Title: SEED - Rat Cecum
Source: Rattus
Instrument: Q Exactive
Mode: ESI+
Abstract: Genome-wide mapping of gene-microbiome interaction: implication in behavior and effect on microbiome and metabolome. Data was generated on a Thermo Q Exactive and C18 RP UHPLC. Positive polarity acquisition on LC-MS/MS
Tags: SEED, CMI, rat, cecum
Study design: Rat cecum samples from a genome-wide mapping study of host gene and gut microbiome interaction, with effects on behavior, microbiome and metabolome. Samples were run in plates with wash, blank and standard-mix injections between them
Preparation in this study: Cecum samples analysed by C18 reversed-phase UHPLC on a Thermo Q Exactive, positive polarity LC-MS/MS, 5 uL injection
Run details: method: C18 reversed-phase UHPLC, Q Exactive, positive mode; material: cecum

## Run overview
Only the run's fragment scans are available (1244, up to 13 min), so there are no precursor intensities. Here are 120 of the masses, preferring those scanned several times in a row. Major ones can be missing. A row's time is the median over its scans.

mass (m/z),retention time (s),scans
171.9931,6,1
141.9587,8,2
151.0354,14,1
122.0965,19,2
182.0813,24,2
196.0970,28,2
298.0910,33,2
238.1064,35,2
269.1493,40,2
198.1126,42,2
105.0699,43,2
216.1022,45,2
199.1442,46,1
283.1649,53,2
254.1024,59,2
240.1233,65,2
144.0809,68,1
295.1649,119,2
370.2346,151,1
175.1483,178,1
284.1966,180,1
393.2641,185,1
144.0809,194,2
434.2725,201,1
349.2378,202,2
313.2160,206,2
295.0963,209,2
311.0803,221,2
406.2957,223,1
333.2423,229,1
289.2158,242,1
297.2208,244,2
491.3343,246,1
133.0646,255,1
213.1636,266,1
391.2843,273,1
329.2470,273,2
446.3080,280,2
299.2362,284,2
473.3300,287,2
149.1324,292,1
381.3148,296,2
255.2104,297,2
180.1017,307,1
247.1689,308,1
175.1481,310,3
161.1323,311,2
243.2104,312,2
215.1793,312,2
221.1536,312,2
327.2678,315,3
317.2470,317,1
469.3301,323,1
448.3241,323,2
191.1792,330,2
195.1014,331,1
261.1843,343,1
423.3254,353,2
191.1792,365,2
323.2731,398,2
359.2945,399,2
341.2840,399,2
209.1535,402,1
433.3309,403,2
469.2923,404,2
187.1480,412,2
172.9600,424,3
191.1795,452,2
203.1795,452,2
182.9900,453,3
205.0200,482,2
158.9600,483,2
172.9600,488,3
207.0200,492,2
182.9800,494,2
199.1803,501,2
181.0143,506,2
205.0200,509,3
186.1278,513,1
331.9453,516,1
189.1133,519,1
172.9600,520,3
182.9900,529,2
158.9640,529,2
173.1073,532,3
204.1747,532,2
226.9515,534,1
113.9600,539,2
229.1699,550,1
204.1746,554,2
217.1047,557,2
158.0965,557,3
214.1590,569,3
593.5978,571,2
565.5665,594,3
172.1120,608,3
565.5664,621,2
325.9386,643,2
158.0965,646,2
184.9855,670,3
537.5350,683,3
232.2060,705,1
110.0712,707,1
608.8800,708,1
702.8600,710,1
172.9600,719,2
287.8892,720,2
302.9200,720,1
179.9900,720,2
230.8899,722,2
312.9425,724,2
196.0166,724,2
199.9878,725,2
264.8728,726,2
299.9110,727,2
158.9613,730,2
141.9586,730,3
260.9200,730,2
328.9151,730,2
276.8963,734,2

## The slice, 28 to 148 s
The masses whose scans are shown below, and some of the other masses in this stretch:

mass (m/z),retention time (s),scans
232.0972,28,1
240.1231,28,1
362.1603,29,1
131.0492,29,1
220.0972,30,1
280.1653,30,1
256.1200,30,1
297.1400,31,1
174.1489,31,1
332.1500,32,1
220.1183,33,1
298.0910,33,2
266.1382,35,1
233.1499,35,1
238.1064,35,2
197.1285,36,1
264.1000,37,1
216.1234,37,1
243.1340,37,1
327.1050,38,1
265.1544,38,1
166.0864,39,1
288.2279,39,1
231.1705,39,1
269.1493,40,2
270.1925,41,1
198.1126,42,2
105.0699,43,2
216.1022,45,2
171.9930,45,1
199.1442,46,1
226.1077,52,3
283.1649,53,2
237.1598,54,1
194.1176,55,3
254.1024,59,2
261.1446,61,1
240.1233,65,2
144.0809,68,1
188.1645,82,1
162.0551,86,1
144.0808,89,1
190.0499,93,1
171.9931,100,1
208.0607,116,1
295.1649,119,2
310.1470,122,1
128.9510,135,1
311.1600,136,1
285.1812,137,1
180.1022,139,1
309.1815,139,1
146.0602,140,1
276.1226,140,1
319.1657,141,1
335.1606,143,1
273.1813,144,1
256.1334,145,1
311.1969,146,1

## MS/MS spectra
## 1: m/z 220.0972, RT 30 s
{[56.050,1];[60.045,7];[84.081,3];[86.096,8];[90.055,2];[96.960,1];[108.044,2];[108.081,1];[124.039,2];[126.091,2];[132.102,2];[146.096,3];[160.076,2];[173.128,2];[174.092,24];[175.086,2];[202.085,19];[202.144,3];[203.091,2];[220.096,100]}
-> The ion is C12H14NO3+.
Peak assignments: 220.096 C12H14NO3+ (precursor); 202.085 C12H12NO2+; 174.092 C11H12NO+; 160.076 C10H10NO+; 146.096 C10H12N+; 124.039 C6H6NO2+; 108.081 C7H10N+; 108.044 C6H6NO+; 90.055 C3H8NO2+; 84.081 C5H10N+; 60.045 C2H6NO+; 56.050 C3H6N+

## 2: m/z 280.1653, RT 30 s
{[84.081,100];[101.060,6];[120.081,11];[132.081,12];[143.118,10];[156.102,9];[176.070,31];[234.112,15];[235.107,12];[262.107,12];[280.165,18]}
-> The ion is C14H22N3O3+.
Peak assignments: 280.165 C14H22N3O3+ (precursor); 235.107 C12H15N2O3+; 234.112 C13H16NO3+; 176.070 C10H10NO2+; 156.102 C8H14NO2+; 143.118 C7H15N2O+; 132.081 C9H10N+; 120.081 C8H10N+; 101.060 C5H9O2+; 84.081 C5H10N+

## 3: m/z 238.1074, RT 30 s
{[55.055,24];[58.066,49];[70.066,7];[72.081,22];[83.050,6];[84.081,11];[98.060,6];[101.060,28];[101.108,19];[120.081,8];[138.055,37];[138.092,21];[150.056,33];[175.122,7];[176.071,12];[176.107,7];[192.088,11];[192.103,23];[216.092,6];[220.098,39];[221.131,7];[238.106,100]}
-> The ion is C12H16NO4+.
Peak assignments: 238.106 C12H16NO4+ (precursor); 220.098 C12H14NO3+; 176.107 C11H14NO+; 176.071 C10H10NO2+; 150.056 C8H8NO2+; 138.092 C8H12NO+; 138.055 C7H8NO2+; 120.081 C8H10N+; 101.060 C5H9O2+; 98.060 C5H8NO+; 84.081 C5H10N+; 83.050 C5H7O+; 72.081 C4H10N+; 70.066 C4H8N+; 58.066 C3H8N+; 55.055 C4H7+

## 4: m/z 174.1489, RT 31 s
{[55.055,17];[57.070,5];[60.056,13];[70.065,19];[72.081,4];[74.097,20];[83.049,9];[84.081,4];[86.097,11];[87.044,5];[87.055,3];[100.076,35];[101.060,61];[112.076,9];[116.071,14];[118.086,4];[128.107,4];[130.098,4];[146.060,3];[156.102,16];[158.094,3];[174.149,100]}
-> Likely formula C9H19NO2 ([M+H]+, ion C9H20NO2+).
Peak assignments: 174.149 C9H20NO2+ (precursor); 128.107 C7H14NO+; 118.086 C5H12NO2+; 116.071 C5H10NO2+; 112.076 C6H10NO+; 101.060 C5H9O2+; 100.076 C5H10NO+; 87.044 C4H7O2+; 86.097 C5H12N+; 84.081 C5H10N+; 83.049 C5H7O+; 74.097 C4H12N+; 72.081 C4H10N+; 70.065 C4H8N+; 57.070 C4H9+; 55.055 C4H7+

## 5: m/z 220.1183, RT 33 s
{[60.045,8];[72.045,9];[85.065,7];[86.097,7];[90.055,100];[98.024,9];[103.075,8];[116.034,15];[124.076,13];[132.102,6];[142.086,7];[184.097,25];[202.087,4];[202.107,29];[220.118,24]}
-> Neutral formula C9H17NO5 ([M+H]+); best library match pantothenic acid, SMILES CC(C)(CO)C(O)C(=O)NCCC(=O)O. Class: Organic oxygen compounds / Organooxygen compounds.
Peak assignments: 220.118 C9H18NO5+ (precursor); 202.107 C9H16NO4+; 184.097 C9H14NO3+; 142.086 C7H12NO2+; 124.076 C7H10NO+; 116.034 C4H6NO3+ (piece *C(=O)NCCC(=O)O); 103.075 C5H11O2+ (piece *C(O)C(C)(C)CO); 98.024 C4H4NO2+; 90.055 C3H8NO2+; 86.097 C5H12N+; 85.065 C5H9O+; 72.045 C3H6NO+

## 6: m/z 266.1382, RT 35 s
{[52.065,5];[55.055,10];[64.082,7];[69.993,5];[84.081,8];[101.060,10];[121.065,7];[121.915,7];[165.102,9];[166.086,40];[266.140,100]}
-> The ion is C14H20NO4+.
Peak assignments: 266.140 C14H20NO4+ (precursor); 166.086 C9H12NO2+; 121.065 C8H9O+; 101.060 C5H9O2+; 84.081 C5H10N+; 69.993 C2NO2+; 55.055 C4H7+

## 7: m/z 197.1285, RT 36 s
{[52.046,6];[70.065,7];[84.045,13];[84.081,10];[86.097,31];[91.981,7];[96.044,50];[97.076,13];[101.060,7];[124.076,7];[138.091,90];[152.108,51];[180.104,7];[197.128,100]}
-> The ion is C10H17N2O2+.
Peak assignments: 197.128 C10H17N2O2+ (precursor); 152.108 C9H14NO+; 138.091 C8H12NO+; 124.076 C7H10NO+; 101.060 C5H9O2+; 97.076 C5H9N2+; 96.044 C5H6NO+; 86.097 C5H12N+; 84.081 C5H10N+; 84.045 C4H6NO+; 70.065 C4H8N+

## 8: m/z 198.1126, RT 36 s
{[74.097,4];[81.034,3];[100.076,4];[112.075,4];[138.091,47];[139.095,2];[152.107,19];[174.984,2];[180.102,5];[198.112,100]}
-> The ion is C10H16NO3+.
Peak assignments: 198.112 C10H16NO3+ (precursor); 180.102 C10H14NO2+; 152.107 C9H14NO+; 138.091 C8H12NO+; 112.075 C6H10NO+; 100.076 C5H10NO+; 81.034 C5H5O+; 74.097 C4H12N+

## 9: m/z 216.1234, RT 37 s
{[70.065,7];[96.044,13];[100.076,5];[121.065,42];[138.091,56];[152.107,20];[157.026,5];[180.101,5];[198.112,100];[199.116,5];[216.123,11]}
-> Likely formula C10H17NO4 ([M+H]+, ion C10H18NO4+).
Peak assignments: 216.123 C10H18NO4+ (precursor); 198.112 C10H16NO3+; 152.107 C9H14NO+; 138.091 C8H12NO+; 121.065 C8H9O+; 100.076 C5H10NO+; 96.044 C5H6NO+; 70.065 C4H8N+

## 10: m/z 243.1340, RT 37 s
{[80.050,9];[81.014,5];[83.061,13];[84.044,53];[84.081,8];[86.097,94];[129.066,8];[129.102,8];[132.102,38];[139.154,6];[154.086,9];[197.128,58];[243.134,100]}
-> The ion is C11H19N2O4+. Likely class: Carboxylic acids and derivatives.
Peak assignments: 243.134 C11H19N2O4+ (precursor); 197.128 C10H17N2O2+; 154.086 C8H12NO2+; 132.102 C6H14NO2+; 129.102 C6H13N2O+; 129.066 C5H9N2O2+; 86.097 C5H12N+; 84.081 C5H10N+; 84.044 C4H6NO+; 83.061 C4H7N2+; 80.050 C5H6N+

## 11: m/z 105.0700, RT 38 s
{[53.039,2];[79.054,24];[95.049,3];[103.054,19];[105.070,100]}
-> The ion is C8H9+.
Peak assignments: 105.070 C8H9+ (precursor); 79.054 C6H7+; 53.039 C4H5+

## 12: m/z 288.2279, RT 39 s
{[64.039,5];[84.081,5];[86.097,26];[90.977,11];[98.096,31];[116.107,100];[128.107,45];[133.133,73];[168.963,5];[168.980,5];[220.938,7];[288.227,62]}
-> Likely formula C14H29N3O3 ([M+H]+, ion C14H30N3O3+). Likely class: Carboxylic acids and derivatives.
Peak assignments: 288.227 C14H30N3O3+ (precursor); 133.133 C6H17N2O+; 128.107 C7H14NO+; 116.107 C6H14NO+; 98.096 C6H12N+; 86.097 C5H12N+; 84.081 C5H10N+; 64.039 CH6NO2+

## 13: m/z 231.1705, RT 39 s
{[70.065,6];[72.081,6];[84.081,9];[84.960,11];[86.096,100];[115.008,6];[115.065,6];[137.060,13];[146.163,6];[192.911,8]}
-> Likely formula C11H22N2O3 ([M+H]+, ion C11H23N2O3+). Likely class: Carboxylic acids and derivatives.
Peak assignments: 86.096 C5H12N+; 84.081 C5H10N+; 72.081 C4H10N+; 70.065 C4H8N+

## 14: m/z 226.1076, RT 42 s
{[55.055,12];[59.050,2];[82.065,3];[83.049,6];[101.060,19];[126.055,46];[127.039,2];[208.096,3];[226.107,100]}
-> Tentative composition C11H16NO4+.
Chance of each structure for C11H15NO4 [M+H]+: 5-(3-hydroxy-2-methyl-4-oxo-1-pyridinyl)pentanoic acid, Cc1c(O)c(=O)ccn1CCCCC(=O)O (35%); something else (65%)
Peak assignments: 226.107 C11H16NO4+ (precursor); 208.096 C11H14NO3+; 127.039 C6H7O3+; 126.055 C6H8NO2+; 101.060 C5H9O2+; 83.049 C5H7O+; 82.065 C5H8N+; 59.050 C3H7O+; 55.055 C4H7+

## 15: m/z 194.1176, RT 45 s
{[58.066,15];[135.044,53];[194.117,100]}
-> The ion is C11H16NO2+.
Peak assignments: 194.117 C11H16NO2+ (precursor); 135.044 C8H7O2+; 58.066 C3H8N+

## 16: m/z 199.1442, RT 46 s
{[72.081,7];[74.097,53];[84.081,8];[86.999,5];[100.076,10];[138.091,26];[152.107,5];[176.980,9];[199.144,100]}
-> The ion is C10H19N2O2+.
Chance of each structure for C10H15NO2 [M+NH4]+: Etilefrine, CCNCC(O)c1cccc(O)c1 (23%); something else (77%)
Peak assignments: 199.144 C10H19N2O2+ (precursor); 152.107 C9H14NO+; 138.091 C8H12NO+; 100.076 C5H10NO+; 84.081 C5H10N+; 74.097 C4H12N+; 72.081 C4H10N+

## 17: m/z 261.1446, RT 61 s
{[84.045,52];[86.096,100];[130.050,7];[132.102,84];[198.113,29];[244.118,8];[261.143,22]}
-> [M+H]+, C11H20N2O5, CC(C)CC(NC(=O)CCC(N)C(=O)O)C(=O)O, gamma-Glutamylleucine [level 2] A positional isomer or stereoisomer could give the same spectrum. (Organic acids and derivatives / Carboxylic acids and derivatives).
Peak assignments: 261.143 C11H21N2O5+ (precursor); 244.118 C11H18NO5+; 198.113 C10H16NO3+; 132.102 C6H14NO2+; 130.050 C5H8NO3+; 86.096 C5H12N+; 84.045 C4H6NO+

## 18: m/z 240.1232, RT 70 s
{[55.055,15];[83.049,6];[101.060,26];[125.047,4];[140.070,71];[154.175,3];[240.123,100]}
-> The ion is C12H18NO4+.
Peak assignments: 240.123 C12H18NO4+ (precursor); 140.070 C7H10NO2+; 101.060 C5H9O2+; 83.049 C5H7O+; 55.055 C4H7+

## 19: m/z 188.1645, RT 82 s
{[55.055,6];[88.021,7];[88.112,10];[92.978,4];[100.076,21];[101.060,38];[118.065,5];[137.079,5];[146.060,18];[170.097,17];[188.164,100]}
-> Likely formula C10H21NO2 ([M+H]+, ion C10H22NO2+).
Peak assignments: 188.164 C10H22NO2+ (precursor); 101.060 C5H9O2+; 100.076 C5H10NO+; 88.112 C5H14N+; 55.055 C4H7+

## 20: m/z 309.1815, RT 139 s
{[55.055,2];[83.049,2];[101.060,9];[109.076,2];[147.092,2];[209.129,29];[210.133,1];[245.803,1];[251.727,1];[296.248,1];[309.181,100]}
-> Tentative composition C16H25N2O4+.
Peak assignments: 309.181 C16H25N2O4+ (precursor); 209.129 C11H17N2O2+; 147.092 C9H11N2+; 109.076 C6H9N2+; 101.060 C5H9O2+; 83.049 C5H7O+; 55.055 C4H7+

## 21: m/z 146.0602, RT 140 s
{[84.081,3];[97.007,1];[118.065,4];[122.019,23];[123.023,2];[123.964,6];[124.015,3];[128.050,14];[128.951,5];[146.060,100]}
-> The ion is C9H8NO+.

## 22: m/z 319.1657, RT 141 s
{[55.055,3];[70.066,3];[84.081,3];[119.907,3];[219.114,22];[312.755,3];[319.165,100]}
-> Likely formula C17H22N2O4 ([M+H]+, ion C17H23N2O4+). This scan alone may not settle the call.
Peak assignments: 319.165 C17H23N2O4+ (precursor); 219.114 C12H15N2O2+; 84.081 C5H10N+; 70.066 C4H8N+; 55.055 C4H7+

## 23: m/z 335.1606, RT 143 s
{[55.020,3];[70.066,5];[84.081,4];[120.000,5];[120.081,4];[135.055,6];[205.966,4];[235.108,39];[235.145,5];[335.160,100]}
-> Tentative composition C17H23N2O5+. This scan alone may not settle the call.
Chance of each structure for C17H22N2O5 [M+H]+: tert-butyl 2-(4-nitrobenzoyl)piperidine-1-carboxylate, CC(C)(C)OC(=O)N1CCCCC1C(=O)c1ccc([N+](=O)[O-])cc1 (14%); something else (86%)
Peak assignments: 335.160 C17H23N2O5+ (precursor); 235.145 C13H19N2O2+; 235.108 C12H15N2O3+; 135.055 C7H7N2O+; 120.081 C8H10N+; 84.081 C5H10N+; 70.066 C4H8N+

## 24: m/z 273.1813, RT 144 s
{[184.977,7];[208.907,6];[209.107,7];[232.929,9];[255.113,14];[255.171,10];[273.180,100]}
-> Tentative composition C13H25N2O4+. This scan alone may not settle the call.

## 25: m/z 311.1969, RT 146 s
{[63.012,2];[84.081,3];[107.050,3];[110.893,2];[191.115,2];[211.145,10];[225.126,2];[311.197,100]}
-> Tentative composition C16H27N2O4+. This scan alone may not settle the call.
Peak assignments: 311.197 C16H27N2O4+ (precursor); 211.145 C11H19N2O2+; 107.050 C7H7O+; 84.081 C5H10N+

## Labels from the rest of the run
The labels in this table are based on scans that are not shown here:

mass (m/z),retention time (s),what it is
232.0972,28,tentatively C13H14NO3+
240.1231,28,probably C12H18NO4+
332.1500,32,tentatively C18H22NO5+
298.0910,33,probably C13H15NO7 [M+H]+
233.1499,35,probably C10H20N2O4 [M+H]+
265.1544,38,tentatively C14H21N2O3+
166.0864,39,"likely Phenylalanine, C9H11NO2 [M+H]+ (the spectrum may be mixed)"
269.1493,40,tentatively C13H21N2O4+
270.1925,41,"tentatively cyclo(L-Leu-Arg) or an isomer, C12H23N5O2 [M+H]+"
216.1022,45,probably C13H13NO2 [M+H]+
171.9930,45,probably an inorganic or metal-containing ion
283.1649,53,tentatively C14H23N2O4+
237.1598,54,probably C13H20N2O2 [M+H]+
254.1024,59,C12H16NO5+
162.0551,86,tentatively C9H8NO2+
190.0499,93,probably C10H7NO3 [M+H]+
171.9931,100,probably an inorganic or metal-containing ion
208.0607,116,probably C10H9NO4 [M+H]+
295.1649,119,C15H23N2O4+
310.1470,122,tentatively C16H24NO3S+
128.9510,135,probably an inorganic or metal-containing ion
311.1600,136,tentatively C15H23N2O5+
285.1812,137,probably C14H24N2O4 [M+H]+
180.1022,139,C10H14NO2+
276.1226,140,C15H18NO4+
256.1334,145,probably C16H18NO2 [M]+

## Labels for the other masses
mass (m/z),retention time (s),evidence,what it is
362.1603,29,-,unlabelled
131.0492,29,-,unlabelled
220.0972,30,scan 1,C12H14NO3+
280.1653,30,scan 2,C14H22N3O3+
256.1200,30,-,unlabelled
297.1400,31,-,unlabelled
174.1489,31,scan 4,probably C9H19NO2 [M+H]+
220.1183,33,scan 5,"putatively pantothenic acid, C9H17NO5 [M+H]+"
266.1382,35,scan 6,C14H20NO4+
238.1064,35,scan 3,C12H16NO4+
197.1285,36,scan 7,C10H17N2O2+
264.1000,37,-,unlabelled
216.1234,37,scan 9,probably C10H17NO4 [M+H]+
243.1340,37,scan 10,C11H19N2O4+
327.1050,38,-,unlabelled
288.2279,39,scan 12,probably C14H29N3O3 [M+H]+
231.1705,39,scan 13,probably C11H22N2O3 [M+H]+
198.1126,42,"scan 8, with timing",probably [M+H-H2O]+ of the molecule that gives 216.1234 (C10H17NO4)
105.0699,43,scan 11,C8H9+
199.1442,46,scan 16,C10H19N2O2+
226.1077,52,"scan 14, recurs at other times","tentatively C11H16NO4+ (perhaps background, or a peak's tail)"
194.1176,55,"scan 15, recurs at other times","C11H16NO2+ (perhaps background, or a peak's tail)"
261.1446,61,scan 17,"putatively gamma-Glutamylleucine or an isomer, C11H20N2O5 [M+H]+"
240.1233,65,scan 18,C12H18NO4+
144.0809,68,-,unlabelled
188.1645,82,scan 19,probably C10H21NO2 [M+H]+
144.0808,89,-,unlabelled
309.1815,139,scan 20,tentatively C16H25N2O4+
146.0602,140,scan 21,probably C9H8NO+
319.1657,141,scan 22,probably C17H22N2O4 [M+H]+
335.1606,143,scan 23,tentatively C17H23N2O5+
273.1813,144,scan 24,tentatively C13H25N2O4+
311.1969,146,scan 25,tentatively C16H27N2O4+

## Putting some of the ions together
- At 37 s, 2 masses probably come from one molecule, C10H17NO4: 216.1234 [M+H]+ and 198.1126 [M+H-H2O]+.